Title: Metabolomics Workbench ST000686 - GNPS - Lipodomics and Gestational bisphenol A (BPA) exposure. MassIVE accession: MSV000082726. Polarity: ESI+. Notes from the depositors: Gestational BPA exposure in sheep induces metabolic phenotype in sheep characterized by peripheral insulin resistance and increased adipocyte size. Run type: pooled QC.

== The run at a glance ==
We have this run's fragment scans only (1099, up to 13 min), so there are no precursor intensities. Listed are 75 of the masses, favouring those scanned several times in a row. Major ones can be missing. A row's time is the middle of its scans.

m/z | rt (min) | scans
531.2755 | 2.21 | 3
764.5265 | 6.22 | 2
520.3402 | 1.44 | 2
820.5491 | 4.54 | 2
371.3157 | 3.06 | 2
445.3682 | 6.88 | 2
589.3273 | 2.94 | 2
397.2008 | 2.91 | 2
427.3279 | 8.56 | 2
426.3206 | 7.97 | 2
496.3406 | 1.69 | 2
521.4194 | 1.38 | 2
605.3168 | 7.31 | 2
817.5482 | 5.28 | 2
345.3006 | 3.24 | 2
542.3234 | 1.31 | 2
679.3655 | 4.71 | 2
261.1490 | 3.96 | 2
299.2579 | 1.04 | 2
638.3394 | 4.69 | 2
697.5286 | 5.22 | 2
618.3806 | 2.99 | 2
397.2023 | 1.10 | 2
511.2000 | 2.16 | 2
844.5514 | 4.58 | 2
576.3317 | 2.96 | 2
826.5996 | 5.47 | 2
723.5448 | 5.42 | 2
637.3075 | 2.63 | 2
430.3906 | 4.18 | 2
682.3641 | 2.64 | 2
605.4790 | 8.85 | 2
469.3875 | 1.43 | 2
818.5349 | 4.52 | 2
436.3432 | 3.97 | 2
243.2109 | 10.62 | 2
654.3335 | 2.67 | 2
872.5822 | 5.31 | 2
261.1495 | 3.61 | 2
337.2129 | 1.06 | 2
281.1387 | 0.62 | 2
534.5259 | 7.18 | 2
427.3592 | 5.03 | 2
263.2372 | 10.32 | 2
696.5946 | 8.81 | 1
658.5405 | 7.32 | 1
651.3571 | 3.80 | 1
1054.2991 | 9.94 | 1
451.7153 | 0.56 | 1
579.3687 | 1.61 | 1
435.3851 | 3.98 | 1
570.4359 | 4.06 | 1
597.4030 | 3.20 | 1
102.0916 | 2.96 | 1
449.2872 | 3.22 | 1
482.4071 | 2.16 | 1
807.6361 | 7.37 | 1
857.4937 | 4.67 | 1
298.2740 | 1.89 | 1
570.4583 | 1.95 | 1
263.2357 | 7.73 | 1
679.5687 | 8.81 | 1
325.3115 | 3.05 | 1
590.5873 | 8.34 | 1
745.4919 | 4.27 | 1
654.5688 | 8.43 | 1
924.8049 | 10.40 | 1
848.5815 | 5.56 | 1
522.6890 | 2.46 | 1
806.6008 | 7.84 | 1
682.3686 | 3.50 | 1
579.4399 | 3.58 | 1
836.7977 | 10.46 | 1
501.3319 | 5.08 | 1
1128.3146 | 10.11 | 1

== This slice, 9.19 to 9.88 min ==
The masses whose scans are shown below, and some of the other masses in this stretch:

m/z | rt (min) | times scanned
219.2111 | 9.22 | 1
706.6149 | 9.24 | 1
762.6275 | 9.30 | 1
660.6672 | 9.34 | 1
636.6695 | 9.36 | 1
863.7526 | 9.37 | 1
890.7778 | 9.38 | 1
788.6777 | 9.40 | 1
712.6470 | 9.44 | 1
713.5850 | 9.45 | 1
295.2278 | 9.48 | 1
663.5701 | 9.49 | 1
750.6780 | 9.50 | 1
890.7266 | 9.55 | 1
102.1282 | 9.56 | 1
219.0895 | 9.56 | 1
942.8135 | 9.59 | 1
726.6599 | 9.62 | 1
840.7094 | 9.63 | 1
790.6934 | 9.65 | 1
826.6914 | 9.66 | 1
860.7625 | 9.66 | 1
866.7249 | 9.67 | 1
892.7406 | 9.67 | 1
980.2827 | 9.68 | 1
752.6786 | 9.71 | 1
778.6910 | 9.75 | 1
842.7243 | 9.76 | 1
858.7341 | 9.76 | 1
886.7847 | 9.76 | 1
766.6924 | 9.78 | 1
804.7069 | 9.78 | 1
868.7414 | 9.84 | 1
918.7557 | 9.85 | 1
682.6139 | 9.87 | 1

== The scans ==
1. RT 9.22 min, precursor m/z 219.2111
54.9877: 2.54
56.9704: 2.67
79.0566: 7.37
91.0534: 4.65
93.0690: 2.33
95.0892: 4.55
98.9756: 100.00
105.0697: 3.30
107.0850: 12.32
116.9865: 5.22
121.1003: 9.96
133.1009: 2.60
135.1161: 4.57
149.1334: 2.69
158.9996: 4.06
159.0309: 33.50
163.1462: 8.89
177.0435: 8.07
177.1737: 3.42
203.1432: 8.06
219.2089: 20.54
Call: Ion formula probably C16H27+. This spectrum alone may not be enough to confirm it. Much of the strong signal is not assigned to this ion.

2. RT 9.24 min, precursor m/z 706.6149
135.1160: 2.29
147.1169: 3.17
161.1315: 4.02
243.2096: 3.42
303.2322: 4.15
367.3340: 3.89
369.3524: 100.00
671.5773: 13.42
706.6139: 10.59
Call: [M+NH4]+ of CE 20:4;O, C47H76O3. Confidence 0.99.
Peak assignments:
- 706.6139 precursor
- 671.5773 C47H75O2+
- 369.3524 C27H45+
- 303.2322 C20H31O2+
- 161.1315 C12H17+

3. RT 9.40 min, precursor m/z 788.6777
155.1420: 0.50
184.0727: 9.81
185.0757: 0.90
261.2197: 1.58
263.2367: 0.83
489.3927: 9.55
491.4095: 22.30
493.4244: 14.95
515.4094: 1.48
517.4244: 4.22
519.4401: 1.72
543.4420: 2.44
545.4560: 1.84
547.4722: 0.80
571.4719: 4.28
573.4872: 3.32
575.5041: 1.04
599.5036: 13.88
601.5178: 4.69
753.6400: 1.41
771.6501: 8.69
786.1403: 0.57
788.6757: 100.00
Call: triacylglycerol; TG 46:4; C49H86O6; [M+NH4]+. Only the total of carbons and double bonds is known.
Peak assignments:
- 788.6757 precursor
- 771.6501 C49H87O6+
- 753.6400 C49H85O5+
- 601.5178 C39H69O4+
- 599.5036 C39H67O4+
- 575.5041 C37H67O4+
- 573.4872 C37H65O4+
- 571.4719 C37H63O4+
- 545.4560 C35H61O4+
- 543.4420 C35H59O4+
- 519.4401 C33H59O4+
- 517.4244 C33H57O4+
- 515.4094 C33H55O4+
- 493.4244 C31H57O4+
- 491.4095 C31H55O4+
- 489.3927 C31H53O4+
- 261.2197 C18H29O+

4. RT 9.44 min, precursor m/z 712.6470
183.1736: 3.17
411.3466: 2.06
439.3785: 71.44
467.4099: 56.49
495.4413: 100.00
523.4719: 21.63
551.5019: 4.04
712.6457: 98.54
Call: triacylglycerol; TG 40:0; C43H82O6; [M+NH4]+. Only the total of carbons and double bonds is known.
Peak assignments:
- 712.6457 precursor
- 551.5019 C35H67O4+
- 523.4719 C33H63O4+
- 495.4413 C31H59O4+
- 467.4099 C29H55O4+
- 439.3785 C27H51O4+

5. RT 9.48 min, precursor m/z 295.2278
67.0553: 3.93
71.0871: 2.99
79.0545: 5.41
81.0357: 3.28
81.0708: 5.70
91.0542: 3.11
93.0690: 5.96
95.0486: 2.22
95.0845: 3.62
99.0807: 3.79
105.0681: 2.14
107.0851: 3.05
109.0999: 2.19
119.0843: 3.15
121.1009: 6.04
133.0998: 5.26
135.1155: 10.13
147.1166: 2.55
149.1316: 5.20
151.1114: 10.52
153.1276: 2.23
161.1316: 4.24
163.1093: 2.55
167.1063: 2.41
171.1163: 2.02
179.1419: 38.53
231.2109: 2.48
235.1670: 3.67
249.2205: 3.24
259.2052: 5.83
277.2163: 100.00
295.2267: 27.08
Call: FA 18:3;O, C18H30O3, [M+H]+ (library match). The places of the oxygens and of any double bond are not determined. Class: fatty acid.
Peak assignments:
- 295.2267 precursor
- 277.2163 C18H29O2+
- 259.2052 C18H27O+
- 249.2205 C17H29O+
- 231.2109 C17H27+
- 179.1419 C12H19O+
- 161.1316 C12H17+
- 151.1114 C10H15O+
- 149.1316 C11H17+
- 147.1166 C11H15+
- 121.1009 C9H13+
- 107.0851 C8H11+
- 99.0807 C6H11O+
- 95.0845 C7H11+
- 93.0690 C7H9+
- 91.0542 C7H7+
- 79.0545 C6H7+

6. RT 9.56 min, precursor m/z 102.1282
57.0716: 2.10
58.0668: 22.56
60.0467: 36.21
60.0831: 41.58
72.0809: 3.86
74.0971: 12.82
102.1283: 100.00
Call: Ion formula probably C6H16N+.

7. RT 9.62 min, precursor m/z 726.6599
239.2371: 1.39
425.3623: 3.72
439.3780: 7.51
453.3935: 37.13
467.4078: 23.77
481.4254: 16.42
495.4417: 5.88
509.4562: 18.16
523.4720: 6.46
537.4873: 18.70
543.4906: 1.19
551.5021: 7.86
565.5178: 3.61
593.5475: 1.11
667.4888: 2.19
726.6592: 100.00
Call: Lipid: TG 41:0 (C44H84O6, [M+NH4]+).
Peak assignments:
- 726.6592 precursor
- 565.5178 C36H69O4+
- 551.5021 C35H67O4+
- 537.4873 C34H65O4+
- 523.4720 C33H63O4+
- 509.4562 C32H61O4+
- 495.4417 C31H59O4+
- 481.4254 C30H57O4+
- 467.4078 C29H55O4+
- 453.3935 C28H53O4+
- 439.3780 C27H51O4+
- 425.3623 C26H49O4+

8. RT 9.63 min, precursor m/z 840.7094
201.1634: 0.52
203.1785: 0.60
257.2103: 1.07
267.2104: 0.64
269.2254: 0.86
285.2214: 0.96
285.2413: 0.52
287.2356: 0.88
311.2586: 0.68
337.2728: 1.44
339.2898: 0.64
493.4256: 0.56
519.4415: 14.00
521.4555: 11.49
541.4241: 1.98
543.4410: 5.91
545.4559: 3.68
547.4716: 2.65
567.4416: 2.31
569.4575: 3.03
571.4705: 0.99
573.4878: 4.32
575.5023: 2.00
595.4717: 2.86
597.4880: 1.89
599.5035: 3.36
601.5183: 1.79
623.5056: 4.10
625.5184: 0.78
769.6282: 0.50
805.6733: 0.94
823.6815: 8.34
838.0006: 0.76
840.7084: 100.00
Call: [M+NH4]+ of TG 50:6, C53H90O6 (rule-based lipid annotation). Sum composition; the individual chains are not resolved.
Peak assignments:
- 840.7084 precursor
- 823.6815 C53H91O6+
- 805.6733 C53H89O5+
- 625.5184 C41H69O4+
- 623.5056 C41H67O4+
- 601.5183 C39H69O4+
- 599.5035 C39H67O4+
- 597.4880 C39H65O4+
- 595.4717 C39H63O4+
- 575.5023 C37H67O4+
- 573.4878 C37H65O4+
- 571.4705 C37H63O4+
- 569.4575 C37H61O4+
- 567.4416 C37H59O4+
- 547.4716 C35H63O4+
- 545.4559 C35H61O4+
- 543.4410 C35H59O4+
- 541.4241 C35H57O4+
- 521.4555 C33H61O4+
- 519.4415 C33H59O4+
- 339.2898 C21H39O3+
- 337.2728 C21H37O3+
- 311.2586 C19H35O3+
- 287.2356 C20H31O+
- 285.2214 C20H29O+
- 269.2254 C20H29+
- 267.2104 C20H27+
- 257.2103 C15H29O3+
- 203.1785 C15H23+

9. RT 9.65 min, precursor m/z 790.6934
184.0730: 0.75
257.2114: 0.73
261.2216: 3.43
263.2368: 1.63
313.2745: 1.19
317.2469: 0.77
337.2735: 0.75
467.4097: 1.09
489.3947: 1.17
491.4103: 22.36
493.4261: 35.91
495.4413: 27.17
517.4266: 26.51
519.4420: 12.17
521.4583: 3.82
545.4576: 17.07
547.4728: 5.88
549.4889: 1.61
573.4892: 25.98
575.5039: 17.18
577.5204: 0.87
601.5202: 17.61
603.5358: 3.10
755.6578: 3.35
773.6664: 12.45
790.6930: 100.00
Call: triacylglycerol; TG 46:3; C49H88O6; [M+NH4]+. Only the total of carbons and double bonds is known.
Peak assignments:
- 790.6930 precursor
- 773.6664 C49H89O6+
- 755.6578 C49H87O5+
- 603.5358 C39H71O4+
- 601.5202 C39H69O4+
- 575.5039 C37H67O4+
- 573.4892 C37H65O4+
- 549.4889 C35H65O4+
- 547.4728 C35H63O4+
- 545.4576 C35H61O4+
- 521.4583 C33H61O4+
- 519.4420 C33H59O4+
- 517.4266 C33H57O4+
- 495.4413 C31H59O4+
- 493.4261 C31H57O4+
- 491.4103 C31H55O4+
- 263.2368 C18H31O+
- 261.2216 C18H29O+

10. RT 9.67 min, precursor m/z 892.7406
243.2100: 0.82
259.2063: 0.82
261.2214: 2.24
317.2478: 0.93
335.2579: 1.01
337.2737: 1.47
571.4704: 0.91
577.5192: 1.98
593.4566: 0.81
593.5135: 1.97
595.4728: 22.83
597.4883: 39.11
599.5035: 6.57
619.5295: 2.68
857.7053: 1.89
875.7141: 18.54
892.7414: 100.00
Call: Level 3: TG 54:8 | C57H94O6 | [M+NH4]+. Only the total of carbons and double bonds is known.
Peak assignments:
- 892.7414 precursor
- 875.7141 C57H95O6+
- 857.7053 C57H93O5+
- 619.5295 C39H71O5+
- 599.5035 C39H67O4+
- 597.4883 C39H65O4+
- 595.4728 C39H63O4+
- 593.5135 C37H69O5+
- 577.5192 C37H69O4+
- 261.2214 C18H29O+

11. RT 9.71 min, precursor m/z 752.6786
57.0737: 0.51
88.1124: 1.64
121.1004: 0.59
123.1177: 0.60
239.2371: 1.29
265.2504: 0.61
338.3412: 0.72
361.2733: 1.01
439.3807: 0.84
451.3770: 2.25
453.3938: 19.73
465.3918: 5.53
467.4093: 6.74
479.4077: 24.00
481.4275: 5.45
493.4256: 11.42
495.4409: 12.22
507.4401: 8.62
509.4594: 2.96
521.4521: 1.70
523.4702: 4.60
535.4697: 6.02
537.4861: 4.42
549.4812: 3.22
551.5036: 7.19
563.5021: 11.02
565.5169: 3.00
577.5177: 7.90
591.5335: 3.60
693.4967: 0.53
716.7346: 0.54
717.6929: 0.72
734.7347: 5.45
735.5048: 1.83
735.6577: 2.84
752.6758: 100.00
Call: Lipid: TG 43:1 (C46H86O6, [M+NH4]+).
Peak assignments:
- 752.6758 precursor
- 591.5335 C38H71O4+
- 577.5177 C37H69O4+
- 565.5169 C36H69O4+
- 563.5021 C36H67O4+
- 551.5036 C35H67O4+
- 537.4861 C34H65O4+
- 535.4697 C34H63O4+
- 523.4702 C33H63O4+
- 507.4401 C32H59O4+
- 495.4409 C31H59O4+
- 493.4256 C31H57O4+
- 481.4275 C30H57O4+
- 479.4077 C30H55O4+
- 467.4093 C29H55O4+
- 465.3918 C29H53O4+
- 453.3938 C28H53O4+
- 451.3770 C28H51O4+
- 361.2733 C23H37O3+
- 239.2371 C16H31O+
- 88.1124 C5H14N+

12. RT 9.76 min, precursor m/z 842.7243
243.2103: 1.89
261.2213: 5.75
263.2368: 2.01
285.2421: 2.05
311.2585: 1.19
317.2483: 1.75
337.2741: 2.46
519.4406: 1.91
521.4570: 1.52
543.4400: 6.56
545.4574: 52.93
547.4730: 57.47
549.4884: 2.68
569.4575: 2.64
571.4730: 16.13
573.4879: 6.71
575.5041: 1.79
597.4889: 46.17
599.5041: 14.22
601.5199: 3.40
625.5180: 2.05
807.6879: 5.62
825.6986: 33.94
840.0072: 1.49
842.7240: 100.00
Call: triacylglycerol; TG 50:5; C53H92O6; [M+NH4]+. Sum composition; the individual chains are not resolved.
Peak assignments:
- 842.7240 precursor
- 825.6986 C53H93O6+
- 807.6879 C53H91O5+
- 601.5199 C39H69O4+
- 599.5041 C39H67O4+
- 597.4889 C39H65O4+
- 573.4879 C37H65O4+
- 571.4730 C37H63O4+
- 569.4575 C37H61O4+
- 549.4884 C35H65O4+
- 547.4730 C35H63O4+
- 545.4574 C35H61O4+
- 543.4400 C35H59O4+
- 337.2741 C21H37O3+
- 261.2213 C18H29O+

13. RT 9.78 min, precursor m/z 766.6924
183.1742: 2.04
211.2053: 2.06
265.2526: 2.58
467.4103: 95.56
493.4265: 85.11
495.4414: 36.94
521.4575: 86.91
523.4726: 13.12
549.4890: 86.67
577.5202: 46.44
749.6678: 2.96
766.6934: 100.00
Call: Level 3: TG 44:1 | C47H88O6 | [M+NH4]+.
Peak assignments:
- 766.6934 precursor
- 577.5202 C37H69O4+
- 549.4890 C35H65O4+
- 523.4726 C33H63O4+
- 521.4575 C33H61O4+
- 495.4414 C31H59O4+
- 493.4265 C31H57O4+
- 467.4103 C29H55O4+

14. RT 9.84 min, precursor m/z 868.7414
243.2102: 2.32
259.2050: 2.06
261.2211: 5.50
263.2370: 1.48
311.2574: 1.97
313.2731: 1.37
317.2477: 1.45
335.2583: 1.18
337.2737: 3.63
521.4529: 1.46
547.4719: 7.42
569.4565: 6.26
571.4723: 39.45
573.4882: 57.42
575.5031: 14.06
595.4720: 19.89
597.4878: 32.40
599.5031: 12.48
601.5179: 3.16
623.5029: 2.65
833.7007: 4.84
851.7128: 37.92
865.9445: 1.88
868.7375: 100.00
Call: Lipid: TG 52:6 (C55H94O6, [M+NH4]+).
Peak assignments:
- 868.7375 precursor
- 851.7128 C55H95O6+
- 833.7007 C55H93O5+
- 623.5029 C41H67O4+
- 601.5179 C39H69O4+
- 599.5031 C39H67O4+
- 597.4878 C39H65O4+
- 595.4720 C39H63O4+
- 575.5031 C37H67O4+
- 573.4882 C37H65O4+
- 571.4723 C37H63O4+
- 569.4565 C37H61O4+
- 547.4719 C35H63O4+
- 337.2737 C21H37O3+
- 261.2211 C18H29O+
- 243.2102 C18H27+

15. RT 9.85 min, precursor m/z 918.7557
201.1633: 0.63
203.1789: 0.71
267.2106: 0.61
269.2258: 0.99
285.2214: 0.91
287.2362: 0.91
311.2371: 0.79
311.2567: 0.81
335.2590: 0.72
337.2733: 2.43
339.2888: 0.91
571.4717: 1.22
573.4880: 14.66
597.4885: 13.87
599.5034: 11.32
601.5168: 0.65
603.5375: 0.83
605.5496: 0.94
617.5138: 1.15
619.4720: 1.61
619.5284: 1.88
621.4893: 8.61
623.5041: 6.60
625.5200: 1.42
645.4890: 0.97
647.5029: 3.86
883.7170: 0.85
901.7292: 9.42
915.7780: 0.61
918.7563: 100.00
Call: triacylglycerol; TG 56:9; C59H96O6; [M+NH4]+. Only the total of carbons and double bonds is known.
Peak assignments:
- 918.7563 precursor
- 901.7292 C59H97O6+
- 883.7170 C59H95O5+
- 647.5029 C43H67O4+
- 645.4890 C43H65O4+
- 625.5200 C41H69O4+
- 623.5041 C41H67O4+
- 621.4893 C41H65O4+
- 619.5284 C39H71O5+
- 619.4720 C41H63O4+
- 617.5138 C39H69O5+
- 605.5496 C39H73O4+
- 601.5168 C39H69O4+
- 599.5034 C39H67O4+
- 597.4885 C39H65O4+
- 573.4880 C37H65O4+
- 571.4717 C37H63O4+
- 339.2888 C21H39O3+
- 337.2733 C21H37O3+
- 335.2590 C21H35O3+
- 311.2567 C19H35O3+
- 311.2371 C22H31O+
- 287.2362 C20H31O+
- 285.2214 C20H29O+
- 269.2258 C20H29+
- 267.2106 C20H27+
- 203.1789 C15H23+
- 201.1633 C15H21+

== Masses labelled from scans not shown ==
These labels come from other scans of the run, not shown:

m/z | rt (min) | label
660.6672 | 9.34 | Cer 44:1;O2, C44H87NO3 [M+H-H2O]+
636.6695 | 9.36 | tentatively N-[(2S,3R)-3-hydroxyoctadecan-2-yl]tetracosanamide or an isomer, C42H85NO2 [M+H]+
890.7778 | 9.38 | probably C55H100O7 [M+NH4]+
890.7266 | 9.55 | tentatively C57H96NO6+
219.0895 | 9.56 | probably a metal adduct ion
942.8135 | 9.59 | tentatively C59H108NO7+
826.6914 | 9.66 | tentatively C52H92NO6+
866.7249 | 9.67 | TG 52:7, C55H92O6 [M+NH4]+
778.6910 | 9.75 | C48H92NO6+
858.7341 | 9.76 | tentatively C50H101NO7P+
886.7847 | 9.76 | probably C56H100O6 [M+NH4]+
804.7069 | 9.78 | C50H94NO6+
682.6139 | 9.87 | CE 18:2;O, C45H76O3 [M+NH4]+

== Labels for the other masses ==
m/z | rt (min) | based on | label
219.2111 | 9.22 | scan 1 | tentatively C16H27+ (the spectrum may be mixed)
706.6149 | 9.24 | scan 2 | CE 20:4;O, C47H76O3 [M+NH4]+
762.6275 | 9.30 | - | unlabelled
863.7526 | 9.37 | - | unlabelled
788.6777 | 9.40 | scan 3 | TG 46:4, C49H86O6 [M+NH4]+
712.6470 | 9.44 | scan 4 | TG 40:0, C43H82O6 [M+NH4]+
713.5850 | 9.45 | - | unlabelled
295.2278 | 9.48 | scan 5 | putatively FA 18:3;O, C18H30O3 [M+H]+
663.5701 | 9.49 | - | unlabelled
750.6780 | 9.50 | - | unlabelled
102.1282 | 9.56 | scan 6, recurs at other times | tentatively C6H16N+ (perhaps background, or a peak's tail)
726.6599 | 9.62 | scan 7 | TG 41:0, C44H84O6 [M+NH4]+
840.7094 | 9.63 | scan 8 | TG 50:6, C53H90O6 [M+NH4]+
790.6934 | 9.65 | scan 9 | TG 46:3, C49H88O6 [M+NH4]+
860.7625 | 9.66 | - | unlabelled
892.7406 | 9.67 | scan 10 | TG 54:8, C57H94O6 [M+NH4]+
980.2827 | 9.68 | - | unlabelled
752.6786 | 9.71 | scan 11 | TG 43:1, C46H86O6 [M+NH4]+
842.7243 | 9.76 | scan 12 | TG 50:5, C53H92O6 [M+NH4]+
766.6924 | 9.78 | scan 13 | TG 44:1, C47H88O6 [M+NH4]+
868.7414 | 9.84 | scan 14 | TG 52:6, C55H94O6 [M+NH4]+
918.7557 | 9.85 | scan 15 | TG 56:9, C59H96O6 [M+NH4]+